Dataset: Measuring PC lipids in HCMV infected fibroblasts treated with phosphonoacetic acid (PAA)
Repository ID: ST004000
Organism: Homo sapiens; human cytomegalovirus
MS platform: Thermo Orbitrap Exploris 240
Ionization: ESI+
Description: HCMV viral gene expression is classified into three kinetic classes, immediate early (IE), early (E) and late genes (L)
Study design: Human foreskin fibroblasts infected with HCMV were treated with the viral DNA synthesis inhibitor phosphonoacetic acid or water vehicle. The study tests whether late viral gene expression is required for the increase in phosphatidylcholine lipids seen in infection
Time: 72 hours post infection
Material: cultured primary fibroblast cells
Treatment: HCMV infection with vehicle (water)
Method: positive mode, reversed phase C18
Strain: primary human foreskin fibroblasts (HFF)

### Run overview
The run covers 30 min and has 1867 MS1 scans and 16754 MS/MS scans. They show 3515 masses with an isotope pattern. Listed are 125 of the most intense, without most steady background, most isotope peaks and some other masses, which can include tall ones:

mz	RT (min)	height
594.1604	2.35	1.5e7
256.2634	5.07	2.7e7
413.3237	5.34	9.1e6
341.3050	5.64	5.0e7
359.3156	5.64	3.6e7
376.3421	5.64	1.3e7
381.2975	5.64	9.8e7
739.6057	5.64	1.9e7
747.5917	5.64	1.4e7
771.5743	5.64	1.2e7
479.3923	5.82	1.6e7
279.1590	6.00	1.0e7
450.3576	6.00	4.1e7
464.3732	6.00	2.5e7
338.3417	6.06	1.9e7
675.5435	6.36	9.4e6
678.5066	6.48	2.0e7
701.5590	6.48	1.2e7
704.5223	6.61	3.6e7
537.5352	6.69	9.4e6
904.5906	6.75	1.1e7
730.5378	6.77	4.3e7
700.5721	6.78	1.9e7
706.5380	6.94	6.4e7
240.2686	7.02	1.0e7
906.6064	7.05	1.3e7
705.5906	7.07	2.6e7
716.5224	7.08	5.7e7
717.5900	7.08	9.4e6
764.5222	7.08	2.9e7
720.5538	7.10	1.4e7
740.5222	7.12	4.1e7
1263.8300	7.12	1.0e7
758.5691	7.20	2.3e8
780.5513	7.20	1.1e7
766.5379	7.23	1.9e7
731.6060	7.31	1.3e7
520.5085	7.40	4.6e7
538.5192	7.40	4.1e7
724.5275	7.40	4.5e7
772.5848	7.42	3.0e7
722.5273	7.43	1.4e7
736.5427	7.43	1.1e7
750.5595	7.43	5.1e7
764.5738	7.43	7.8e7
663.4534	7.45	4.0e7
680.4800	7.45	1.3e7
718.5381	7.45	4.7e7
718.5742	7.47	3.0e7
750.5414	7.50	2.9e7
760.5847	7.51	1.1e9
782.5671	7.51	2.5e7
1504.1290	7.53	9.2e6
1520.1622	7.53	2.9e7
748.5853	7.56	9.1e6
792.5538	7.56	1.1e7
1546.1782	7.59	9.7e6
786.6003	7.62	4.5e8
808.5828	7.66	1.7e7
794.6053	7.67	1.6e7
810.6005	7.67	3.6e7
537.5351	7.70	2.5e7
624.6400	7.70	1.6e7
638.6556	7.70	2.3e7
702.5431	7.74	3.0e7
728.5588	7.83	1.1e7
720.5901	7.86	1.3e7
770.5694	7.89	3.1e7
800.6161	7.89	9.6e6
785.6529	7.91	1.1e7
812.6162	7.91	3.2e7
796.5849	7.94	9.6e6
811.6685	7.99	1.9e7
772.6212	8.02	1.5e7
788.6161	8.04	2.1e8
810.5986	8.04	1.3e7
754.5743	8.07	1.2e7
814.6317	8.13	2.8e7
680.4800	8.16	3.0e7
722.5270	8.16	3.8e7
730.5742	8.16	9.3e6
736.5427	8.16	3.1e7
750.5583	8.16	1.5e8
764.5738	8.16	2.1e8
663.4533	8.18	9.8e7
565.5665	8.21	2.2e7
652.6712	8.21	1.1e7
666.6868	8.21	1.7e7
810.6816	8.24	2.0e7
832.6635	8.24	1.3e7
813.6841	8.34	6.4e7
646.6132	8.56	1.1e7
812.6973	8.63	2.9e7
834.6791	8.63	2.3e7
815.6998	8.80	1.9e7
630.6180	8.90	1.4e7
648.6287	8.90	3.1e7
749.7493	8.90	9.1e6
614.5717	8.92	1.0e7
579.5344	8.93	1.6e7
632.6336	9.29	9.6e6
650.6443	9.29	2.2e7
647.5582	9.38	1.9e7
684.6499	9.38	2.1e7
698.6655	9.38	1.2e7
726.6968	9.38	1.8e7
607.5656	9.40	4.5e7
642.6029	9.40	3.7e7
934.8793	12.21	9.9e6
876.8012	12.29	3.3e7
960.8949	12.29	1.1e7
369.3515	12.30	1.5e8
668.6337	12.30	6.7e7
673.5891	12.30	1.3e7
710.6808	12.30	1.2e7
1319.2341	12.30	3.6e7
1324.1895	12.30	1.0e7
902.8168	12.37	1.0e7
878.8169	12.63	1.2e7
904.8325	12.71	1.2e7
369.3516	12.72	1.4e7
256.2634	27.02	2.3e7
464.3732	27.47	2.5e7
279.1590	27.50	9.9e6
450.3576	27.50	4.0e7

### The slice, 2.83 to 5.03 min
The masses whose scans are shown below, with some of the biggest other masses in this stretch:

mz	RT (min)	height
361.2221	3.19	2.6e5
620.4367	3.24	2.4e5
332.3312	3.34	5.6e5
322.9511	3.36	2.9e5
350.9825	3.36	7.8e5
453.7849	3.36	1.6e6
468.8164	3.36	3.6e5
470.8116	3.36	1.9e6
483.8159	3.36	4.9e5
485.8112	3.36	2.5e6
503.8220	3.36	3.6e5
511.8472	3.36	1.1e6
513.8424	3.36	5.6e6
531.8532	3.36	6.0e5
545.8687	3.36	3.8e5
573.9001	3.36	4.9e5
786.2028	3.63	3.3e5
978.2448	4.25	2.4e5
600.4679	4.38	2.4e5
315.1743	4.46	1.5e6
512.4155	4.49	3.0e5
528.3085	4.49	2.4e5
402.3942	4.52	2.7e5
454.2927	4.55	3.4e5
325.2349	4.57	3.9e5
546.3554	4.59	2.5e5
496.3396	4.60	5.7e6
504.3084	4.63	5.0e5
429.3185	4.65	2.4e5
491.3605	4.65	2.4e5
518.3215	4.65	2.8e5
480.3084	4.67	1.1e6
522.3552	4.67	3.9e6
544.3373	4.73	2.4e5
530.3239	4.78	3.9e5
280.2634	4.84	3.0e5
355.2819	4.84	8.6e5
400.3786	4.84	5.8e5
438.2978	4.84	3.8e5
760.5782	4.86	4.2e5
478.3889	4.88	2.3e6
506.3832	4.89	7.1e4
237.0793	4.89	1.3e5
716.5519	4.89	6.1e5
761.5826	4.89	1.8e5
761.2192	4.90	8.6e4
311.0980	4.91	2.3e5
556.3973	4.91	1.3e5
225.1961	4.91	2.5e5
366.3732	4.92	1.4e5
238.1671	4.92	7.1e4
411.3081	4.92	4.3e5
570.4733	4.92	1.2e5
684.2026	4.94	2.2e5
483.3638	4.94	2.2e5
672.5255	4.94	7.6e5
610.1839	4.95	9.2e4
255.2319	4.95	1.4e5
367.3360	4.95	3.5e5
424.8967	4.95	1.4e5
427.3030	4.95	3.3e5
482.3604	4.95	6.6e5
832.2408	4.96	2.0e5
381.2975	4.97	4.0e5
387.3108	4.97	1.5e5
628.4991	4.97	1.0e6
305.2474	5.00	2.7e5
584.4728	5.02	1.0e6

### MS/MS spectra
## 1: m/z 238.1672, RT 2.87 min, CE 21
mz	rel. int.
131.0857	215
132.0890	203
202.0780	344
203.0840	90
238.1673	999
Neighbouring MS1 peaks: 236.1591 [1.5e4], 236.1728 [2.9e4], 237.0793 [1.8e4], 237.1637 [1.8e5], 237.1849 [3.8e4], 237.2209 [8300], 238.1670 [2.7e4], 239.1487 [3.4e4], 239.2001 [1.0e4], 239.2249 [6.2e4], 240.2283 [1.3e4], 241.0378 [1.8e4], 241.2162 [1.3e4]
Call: The ion is C18H21+. The selected precursor is its M+1 isotope peak.

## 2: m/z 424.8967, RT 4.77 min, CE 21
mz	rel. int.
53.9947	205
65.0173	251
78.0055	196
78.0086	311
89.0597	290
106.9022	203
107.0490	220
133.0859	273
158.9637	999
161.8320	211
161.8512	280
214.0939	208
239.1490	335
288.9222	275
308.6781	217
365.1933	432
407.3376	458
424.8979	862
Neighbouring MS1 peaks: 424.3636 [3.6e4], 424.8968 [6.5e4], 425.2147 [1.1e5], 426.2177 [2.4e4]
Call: No formula scored well. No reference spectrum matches. The spectrum may be mixed.

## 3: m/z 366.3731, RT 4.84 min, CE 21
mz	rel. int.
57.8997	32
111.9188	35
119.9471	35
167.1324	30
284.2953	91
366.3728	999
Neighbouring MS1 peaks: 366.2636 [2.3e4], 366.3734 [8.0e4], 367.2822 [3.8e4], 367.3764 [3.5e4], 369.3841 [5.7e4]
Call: Best ion formula, uncertain: C24H48NO+.

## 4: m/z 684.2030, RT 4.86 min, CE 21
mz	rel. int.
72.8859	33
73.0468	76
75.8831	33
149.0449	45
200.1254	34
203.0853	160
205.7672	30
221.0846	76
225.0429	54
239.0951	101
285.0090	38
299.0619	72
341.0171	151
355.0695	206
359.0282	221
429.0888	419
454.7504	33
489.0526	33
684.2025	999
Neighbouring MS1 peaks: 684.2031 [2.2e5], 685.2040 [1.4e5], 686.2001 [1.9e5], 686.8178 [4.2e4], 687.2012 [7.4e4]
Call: Reads as siloxane background ion.

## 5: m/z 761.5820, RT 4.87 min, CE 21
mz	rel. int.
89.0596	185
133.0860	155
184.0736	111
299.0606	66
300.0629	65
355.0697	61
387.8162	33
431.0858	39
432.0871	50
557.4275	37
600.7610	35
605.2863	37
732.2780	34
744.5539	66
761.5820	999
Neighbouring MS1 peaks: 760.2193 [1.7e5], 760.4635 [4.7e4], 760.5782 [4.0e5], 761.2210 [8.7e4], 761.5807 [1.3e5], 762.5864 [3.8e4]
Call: Neutral losses: NH3 to 744.5539. No formula scored well. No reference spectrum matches.

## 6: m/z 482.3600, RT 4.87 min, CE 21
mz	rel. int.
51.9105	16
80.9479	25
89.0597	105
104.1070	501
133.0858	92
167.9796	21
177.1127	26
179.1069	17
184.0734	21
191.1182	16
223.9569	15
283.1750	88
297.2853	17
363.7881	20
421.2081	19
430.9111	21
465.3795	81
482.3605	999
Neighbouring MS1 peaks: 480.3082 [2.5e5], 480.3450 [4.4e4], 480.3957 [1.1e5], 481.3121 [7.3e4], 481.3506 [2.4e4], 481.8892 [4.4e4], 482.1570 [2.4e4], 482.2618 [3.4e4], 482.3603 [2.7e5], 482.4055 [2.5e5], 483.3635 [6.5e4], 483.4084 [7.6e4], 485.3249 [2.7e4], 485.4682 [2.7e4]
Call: Candidate ion formulas, none certain: C24H53NO6P+, score 0.59. If right, neutral C24H52NO6P, [M+H]+. If C24H53NO6P+: assigned ions: 184.0734 C5H15NO4P+, 104.1070 C5H14NO+. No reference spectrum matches. The spectrum may be mixed.

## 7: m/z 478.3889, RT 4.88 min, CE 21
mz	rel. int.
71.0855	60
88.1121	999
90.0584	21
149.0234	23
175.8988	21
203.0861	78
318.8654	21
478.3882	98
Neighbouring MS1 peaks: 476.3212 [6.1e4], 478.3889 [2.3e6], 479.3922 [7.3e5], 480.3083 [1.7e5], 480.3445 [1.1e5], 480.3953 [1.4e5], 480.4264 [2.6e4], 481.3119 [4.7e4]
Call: Best ion formula, uncertain: C29H52NO4+.
Peaks:
  478.3882 precursor
  88.1121 C5H14N+
  71.0855 C5H11+

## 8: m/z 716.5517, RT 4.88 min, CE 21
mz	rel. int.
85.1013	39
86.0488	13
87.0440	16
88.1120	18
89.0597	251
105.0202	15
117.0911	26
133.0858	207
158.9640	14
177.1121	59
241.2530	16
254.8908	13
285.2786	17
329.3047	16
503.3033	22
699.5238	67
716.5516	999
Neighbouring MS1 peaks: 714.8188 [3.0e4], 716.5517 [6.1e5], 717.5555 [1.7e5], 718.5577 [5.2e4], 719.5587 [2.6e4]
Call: Ion C36H78NO12+, likely [M+NH4]+ of C36H74O12; structure open. Likely class: Organooxygen compounds.
Peaks:
  716.5516 precursor
  699.5238 C36H75O12+ (NH3 lost)
  329.3047 C20H41O3+
  285.2786 C18H37O2+
  241.2530 C16H33O+
  177.1121 C8H17O4+
  133.0858 C6H13O3+
  117.0911 C6H13O2+
  89.0597 C4H9O2+
  87.0440 C4H7O2+
  85.1013 C6H13+
Possible structures for C36H74O12 [M+NH4]+ (probability):
  46% CCCCCCCCCCCCCCOCCOCCOCCOCCOCCOCCOCCOCCOCCOCCOCCO
  54% something else

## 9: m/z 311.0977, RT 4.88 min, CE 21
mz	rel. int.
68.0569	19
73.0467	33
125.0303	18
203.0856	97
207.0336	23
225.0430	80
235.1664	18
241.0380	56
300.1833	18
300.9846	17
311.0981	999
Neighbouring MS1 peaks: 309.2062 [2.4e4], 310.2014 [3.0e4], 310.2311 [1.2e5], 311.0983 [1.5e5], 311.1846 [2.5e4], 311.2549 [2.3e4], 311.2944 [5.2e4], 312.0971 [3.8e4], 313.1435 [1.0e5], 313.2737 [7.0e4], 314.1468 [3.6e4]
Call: Reads as siloxane background ion.

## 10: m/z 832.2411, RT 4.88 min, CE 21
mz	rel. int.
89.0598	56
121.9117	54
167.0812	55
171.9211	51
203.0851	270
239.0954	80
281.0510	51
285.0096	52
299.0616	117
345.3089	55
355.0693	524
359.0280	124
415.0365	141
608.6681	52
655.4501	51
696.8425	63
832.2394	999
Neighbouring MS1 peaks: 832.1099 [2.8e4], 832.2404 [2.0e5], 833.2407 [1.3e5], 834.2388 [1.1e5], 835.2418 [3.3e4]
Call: Reads as siloxane background ion. This scan alone may not settle the call.

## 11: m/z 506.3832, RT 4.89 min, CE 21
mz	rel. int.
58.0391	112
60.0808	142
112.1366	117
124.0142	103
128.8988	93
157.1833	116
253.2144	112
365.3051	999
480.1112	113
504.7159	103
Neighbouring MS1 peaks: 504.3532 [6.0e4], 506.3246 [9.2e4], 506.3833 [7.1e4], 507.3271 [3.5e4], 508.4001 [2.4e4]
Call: The ion is C30H52NO5+. This scan alone may not settle the call. The spectrum may be mixed.
Peaks:
  365.3051 C23H41O3+ (C7H11NO2 lost)
  60.0808 C3H10N+

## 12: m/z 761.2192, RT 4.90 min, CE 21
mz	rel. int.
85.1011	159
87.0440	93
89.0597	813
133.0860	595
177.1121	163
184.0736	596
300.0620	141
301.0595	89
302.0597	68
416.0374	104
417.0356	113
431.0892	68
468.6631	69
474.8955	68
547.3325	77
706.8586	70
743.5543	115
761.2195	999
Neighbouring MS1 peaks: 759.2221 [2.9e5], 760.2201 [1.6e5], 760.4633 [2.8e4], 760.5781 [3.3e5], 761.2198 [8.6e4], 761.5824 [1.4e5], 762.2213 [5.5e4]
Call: No formula scored well. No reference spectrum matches. The spectrum may be mixed.

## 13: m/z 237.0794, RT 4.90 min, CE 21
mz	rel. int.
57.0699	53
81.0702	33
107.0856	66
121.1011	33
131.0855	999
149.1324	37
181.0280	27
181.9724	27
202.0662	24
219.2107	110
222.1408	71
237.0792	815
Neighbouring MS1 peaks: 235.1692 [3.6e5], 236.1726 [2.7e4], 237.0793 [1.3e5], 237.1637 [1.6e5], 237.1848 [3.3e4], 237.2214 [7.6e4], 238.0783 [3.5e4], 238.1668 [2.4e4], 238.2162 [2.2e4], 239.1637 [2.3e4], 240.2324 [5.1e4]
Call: Candidate ion formulas, none certain: C12H14ClN2O+, score 0.26. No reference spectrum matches. The spectrum may be mixed.

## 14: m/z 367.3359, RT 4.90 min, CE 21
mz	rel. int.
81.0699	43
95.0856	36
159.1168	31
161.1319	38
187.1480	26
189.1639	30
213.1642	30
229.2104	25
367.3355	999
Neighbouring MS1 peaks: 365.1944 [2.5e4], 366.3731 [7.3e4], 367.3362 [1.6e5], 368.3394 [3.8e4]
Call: [M+H-2H2O]+ of C27H46O2, probably 22R-hydroxycholesterol (LMST01010086), CC(C)CCC(O)C(C)C1CCC2C3CC=C4CC(O)CCC4(C)C3CCC12C. Likely class: Steroids and steroid derivatives.
Peaks:
  367.3355 precursor
  213.1642 C16H21+ (C11H22 lost)
  189.1639 C14H21+ (C13H22 lost)
  187.1480 C14H19+ (C13H24 lost)
  161.1319 C12H17+
  159.1168 C12H15+
  95.0856 C7H11+
  81.0699 C6H9+
Possible structures for C27H46O2 [M+H-2H2O]+ (probability):
  71% 22R-hydroxycholesterol (LMST01010086), CC(C)CCC(O)C(C)C1CCC2C3CC=C4CC(O)CCC4(C)C3CCC12C
  7% 25-Hydroxycholesterol, CC(CCCC(C)(C)O)C1CCC2C3CC=C4CC(O)CCC4(C)C3CCC12C
  4% 7alpha-Hydroxycholesterol, CC(C)CCCC(C)C1CCC2C3C(O)C=C4CC(O)CCC4(C)C3CCC12C
  18% something else

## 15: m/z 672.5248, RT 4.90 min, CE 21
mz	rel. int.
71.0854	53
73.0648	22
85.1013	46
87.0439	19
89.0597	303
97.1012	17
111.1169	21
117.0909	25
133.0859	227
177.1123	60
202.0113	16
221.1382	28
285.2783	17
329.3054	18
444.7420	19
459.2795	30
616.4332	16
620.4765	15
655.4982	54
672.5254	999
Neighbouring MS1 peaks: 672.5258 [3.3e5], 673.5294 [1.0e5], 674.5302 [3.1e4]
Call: Ion C34H74NO11+, likely [M+NH4]+ of C34H70O11; structure open.
Peaks:
  672.5254 precursor
  655.4982 C34H71O11+ (NH3 lost)
  459.2795 C20H43O11+
  329.3054 C20H41O3+
  285.2783 C18H37O2+
  221.1382 C10H21O5+
  177.1123 C8H17O4+
  133.0859 C6H13O3+
  117.0909 C6H13O2+
  111.1169 C8H15+
  97.1012 C7H13+
  89.0597 C4H9O2+
  87.0439 C4H7O2+
  85.1013 C6H13+
  73.0648 C4H9O+
  71.0854 C5H11+
Possible structures for C34H70O11 [M+NH4]+ (probability):
  28% CCCCCCCCCCCCCCOCCOCCOCCOCCOCCOCCOCCOCCOCCOCCO
  5% CCCCCCCCCCCCC(C)OCCOCCOCCOCCOCCOCCOCCOCCOCCOCCO (in silico)
  67% something else

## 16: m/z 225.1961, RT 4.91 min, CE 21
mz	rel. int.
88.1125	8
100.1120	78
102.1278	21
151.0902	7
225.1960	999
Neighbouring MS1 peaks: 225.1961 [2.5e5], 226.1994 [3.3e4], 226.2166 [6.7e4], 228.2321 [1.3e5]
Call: Ion C13H25N2O+, likely [M+H]+ of C13H24N2O; structure open.
Peaks:
  225.1960 precursor
  102.1278 C6H16N+ (C7H9NO lost)
  100.1120 C6H14N+ (C7H11NO lost)
  88.1125 C5H14N+ (C8H11NO lost)
Possible structures for C13H24N2O [M+H]+ (probability):
  36% Dicyclohexylurea, O=C(NC1CCCCC1)NC1CCCCC1
  64% something else

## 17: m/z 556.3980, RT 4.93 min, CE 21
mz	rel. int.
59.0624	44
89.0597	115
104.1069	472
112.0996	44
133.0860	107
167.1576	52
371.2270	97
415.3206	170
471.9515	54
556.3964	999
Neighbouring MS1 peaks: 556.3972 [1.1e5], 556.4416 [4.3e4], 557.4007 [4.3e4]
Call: No formula scored well. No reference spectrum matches.

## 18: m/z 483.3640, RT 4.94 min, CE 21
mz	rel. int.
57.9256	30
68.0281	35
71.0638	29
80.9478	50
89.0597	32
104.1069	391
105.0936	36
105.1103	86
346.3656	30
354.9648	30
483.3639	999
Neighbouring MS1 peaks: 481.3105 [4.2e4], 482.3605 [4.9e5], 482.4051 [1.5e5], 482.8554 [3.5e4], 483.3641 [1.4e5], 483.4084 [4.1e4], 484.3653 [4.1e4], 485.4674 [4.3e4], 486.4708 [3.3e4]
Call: Tentatively the lipid LPC O-16:0 (C24H52NO6P, [M+H]+). The selected precursor is its M+1 isotope peak.

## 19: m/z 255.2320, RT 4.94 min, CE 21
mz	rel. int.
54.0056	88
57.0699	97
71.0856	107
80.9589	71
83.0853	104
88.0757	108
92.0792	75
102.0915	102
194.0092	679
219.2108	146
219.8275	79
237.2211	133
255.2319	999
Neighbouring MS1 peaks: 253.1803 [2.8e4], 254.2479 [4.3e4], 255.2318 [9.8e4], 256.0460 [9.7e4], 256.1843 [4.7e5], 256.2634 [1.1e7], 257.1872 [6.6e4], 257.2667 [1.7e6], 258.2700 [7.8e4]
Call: Best ion formula, uncertain: C16H31O2+. The call may need more than this one scan.

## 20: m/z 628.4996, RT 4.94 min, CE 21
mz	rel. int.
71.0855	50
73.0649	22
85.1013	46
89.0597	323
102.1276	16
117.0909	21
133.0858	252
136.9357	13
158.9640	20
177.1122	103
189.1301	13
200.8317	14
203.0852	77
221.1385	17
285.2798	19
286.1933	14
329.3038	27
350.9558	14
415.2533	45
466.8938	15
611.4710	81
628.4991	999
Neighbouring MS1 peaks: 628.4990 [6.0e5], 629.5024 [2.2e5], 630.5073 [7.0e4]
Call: The ion is C32H70NO10+. Likely class: Organooxygen compounds.
Peaks:
  628.4991 precursor
  611.4710 C32H67O10+ (NH3 lost)
  415.2533 C18H39O10+
  221.1385 C10H21O5+
  177.1122 C8H17O4+
  133.0858 C6H13O3+
  117.0909 C6H13O2+
  89.0597 C4H9O2+
  85.1013 C6H13+
  73.0649 C4H9O+
  71.0855 C5H11+

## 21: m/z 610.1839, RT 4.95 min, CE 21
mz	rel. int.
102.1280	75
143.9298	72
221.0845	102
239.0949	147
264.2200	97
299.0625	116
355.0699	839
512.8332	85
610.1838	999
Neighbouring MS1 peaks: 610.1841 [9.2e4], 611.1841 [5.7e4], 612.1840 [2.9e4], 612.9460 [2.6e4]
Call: Reads as siloxane background ion.

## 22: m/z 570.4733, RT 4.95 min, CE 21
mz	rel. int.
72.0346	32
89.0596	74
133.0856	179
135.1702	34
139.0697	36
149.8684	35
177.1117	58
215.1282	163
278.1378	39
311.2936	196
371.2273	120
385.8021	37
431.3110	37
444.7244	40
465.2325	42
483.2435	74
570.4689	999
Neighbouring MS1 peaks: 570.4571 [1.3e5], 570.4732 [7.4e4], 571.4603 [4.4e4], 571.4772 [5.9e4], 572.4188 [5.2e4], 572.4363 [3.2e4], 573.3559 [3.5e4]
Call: No formula scored well. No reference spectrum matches. The spectrum may be mixed.

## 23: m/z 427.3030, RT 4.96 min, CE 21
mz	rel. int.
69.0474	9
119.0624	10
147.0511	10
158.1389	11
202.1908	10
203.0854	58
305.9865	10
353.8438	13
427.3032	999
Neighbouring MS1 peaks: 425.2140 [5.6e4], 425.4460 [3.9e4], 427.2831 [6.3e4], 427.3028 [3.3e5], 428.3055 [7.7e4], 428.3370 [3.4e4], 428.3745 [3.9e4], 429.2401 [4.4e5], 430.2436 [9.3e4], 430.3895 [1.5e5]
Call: No formula scored well. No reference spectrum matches.

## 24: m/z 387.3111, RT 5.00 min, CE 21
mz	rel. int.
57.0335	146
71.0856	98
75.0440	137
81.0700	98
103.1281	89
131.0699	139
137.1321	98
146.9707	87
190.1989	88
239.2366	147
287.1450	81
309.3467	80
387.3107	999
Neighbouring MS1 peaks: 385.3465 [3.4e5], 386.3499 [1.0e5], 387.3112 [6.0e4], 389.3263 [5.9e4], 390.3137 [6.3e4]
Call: Ion C22H43O5+, likely [M+H]+ of C22H42O5; structure open. This scan alone may not settle the call.
Peaks:
  387.3107 precursor
  239.2366 C16H31O+ (C6H12O4 lost)
  137.1321 C10H17+
  131.0699 C6H11O3+
  81.0700 C6H9+
  75.0440 C3H7O2+
  71.0856 C5H11+
  57.0335 C3H5O+

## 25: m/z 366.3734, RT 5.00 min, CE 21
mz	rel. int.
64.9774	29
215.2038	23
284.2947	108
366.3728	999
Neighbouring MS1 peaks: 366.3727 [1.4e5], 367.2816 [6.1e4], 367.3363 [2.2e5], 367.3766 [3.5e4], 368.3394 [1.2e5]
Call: Best ion formula, uncertain: C24H48NO+.
Peaks:
  366.3728 precursor
  284.2947 C18H38NO+ (C6H10 lost)
Possible structures for C24H47NO [M+H]+ (probability):
  10% N-cyclohexyloctadecanamide, CCCCCCCCCCCCCCCCCC(=O)NC1CCCCC1
  90% something else

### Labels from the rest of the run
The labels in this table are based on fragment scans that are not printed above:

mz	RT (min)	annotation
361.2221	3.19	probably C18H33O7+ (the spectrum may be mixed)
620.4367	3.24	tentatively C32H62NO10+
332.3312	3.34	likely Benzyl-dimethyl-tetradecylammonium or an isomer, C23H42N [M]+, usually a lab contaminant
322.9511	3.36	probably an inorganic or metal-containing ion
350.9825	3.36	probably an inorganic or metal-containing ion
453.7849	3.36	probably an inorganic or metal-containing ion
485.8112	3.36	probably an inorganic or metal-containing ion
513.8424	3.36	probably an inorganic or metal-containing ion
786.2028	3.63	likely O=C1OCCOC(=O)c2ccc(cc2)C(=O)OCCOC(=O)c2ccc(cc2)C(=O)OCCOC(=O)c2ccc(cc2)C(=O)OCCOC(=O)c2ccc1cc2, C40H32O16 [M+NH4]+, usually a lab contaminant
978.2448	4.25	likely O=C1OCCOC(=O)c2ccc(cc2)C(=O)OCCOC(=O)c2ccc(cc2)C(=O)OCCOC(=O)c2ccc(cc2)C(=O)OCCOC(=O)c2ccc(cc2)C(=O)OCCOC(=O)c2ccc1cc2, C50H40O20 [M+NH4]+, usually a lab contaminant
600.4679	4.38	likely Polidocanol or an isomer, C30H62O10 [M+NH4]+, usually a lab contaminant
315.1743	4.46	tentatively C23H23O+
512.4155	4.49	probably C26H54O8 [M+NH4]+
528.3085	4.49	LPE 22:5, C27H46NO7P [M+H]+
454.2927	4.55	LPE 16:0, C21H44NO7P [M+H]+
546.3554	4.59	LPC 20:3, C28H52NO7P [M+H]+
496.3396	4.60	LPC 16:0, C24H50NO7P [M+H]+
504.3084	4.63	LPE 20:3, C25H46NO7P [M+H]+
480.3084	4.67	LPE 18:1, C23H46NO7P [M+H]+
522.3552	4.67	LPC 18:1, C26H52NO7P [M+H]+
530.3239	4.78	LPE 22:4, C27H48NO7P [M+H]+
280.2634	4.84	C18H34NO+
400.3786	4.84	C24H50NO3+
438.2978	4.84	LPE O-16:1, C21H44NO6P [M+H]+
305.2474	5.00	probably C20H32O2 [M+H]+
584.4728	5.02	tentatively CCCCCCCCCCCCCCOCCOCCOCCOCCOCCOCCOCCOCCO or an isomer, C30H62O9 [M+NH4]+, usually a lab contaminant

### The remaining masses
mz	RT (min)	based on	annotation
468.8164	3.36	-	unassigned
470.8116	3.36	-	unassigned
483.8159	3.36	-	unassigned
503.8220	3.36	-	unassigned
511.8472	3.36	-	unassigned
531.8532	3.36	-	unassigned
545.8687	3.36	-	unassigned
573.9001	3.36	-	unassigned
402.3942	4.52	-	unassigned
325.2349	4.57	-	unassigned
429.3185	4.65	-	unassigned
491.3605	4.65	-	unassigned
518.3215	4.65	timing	probably [M+Na]+ of the molecule that gives 496.3396 (LPC 16:0)
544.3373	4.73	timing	probably [M+Na]+ of the molecule that gives 522.3552 (LPC 18:1)
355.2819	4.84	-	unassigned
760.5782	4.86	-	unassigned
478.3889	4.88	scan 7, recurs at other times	tentatively C29H52NO4+ (perhaps background, or a peak's tail)
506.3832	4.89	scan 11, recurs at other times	probably C30H52NO5+ (the spectrum may be mixed) (perhaps background, or a peak's tail)
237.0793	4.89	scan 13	unassigned
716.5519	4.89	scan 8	probably C36H74O12 [M+NH4]+, in a PEG-type series, so probably a contaminant
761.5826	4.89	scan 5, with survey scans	probably an isotope peak of 760.5782
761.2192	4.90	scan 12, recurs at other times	unassigned (perhaps background, or a peak's tail)
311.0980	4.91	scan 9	probably a siloxane background ion
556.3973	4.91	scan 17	unassigned
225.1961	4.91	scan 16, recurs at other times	probably C13H24N2O [M+H]+ (perhaps background, or a peak's tail)
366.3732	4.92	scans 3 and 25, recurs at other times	tentatively C24H48NO+ (perhaps background, or a peak's tail)
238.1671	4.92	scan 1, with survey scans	probably an isotope peak of 236.1725
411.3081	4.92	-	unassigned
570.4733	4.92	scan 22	unassigned
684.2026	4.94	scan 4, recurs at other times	probably a siloxane background ion (perhaps background, or a peak's tail)
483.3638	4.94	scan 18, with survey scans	probably an isotope peak of 482.3604
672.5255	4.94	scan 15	probably C34H70O11 [M+NH4]+, in a PEG-type series, so probably a contaminant
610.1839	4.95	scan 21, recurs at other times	probably a siloxane background ion (perhaps background, or a peak's tail)
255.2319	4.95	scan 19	tentatively C16H31O2+
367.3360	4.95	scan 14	likely 22R-hydroxycholesterol (LMST01010086), C27H46O2 [M+H-2H2O]+
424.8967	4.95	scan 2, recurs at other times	unassigned (perhaps background, or a peak's tail)
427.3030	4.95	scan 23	unassigned
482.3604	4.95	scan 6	unassigned
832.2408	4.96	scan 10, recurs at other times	probably a siloxane background ion (perhaps background, or a peak's tail)
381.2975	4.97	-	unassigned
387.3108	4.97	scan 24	probably C22H42O5 [M+H]+
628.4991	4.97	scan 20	C32H70NO10+, in a PEG-type series, so probably a contaminant

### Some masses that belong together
- At 4.60 min, 2 masses probably come from one molecule, LPC 16:0 (C24H50NO7P): 496.3396 [M+H]+ and 518.3215 [M+Na]+.
- At 4.67 min, 2 masses probably come from one molecule, LPC 18:1 (C26H52NO7P): 522.3552 [M+H]+ and 544.3373 [M+Na]+.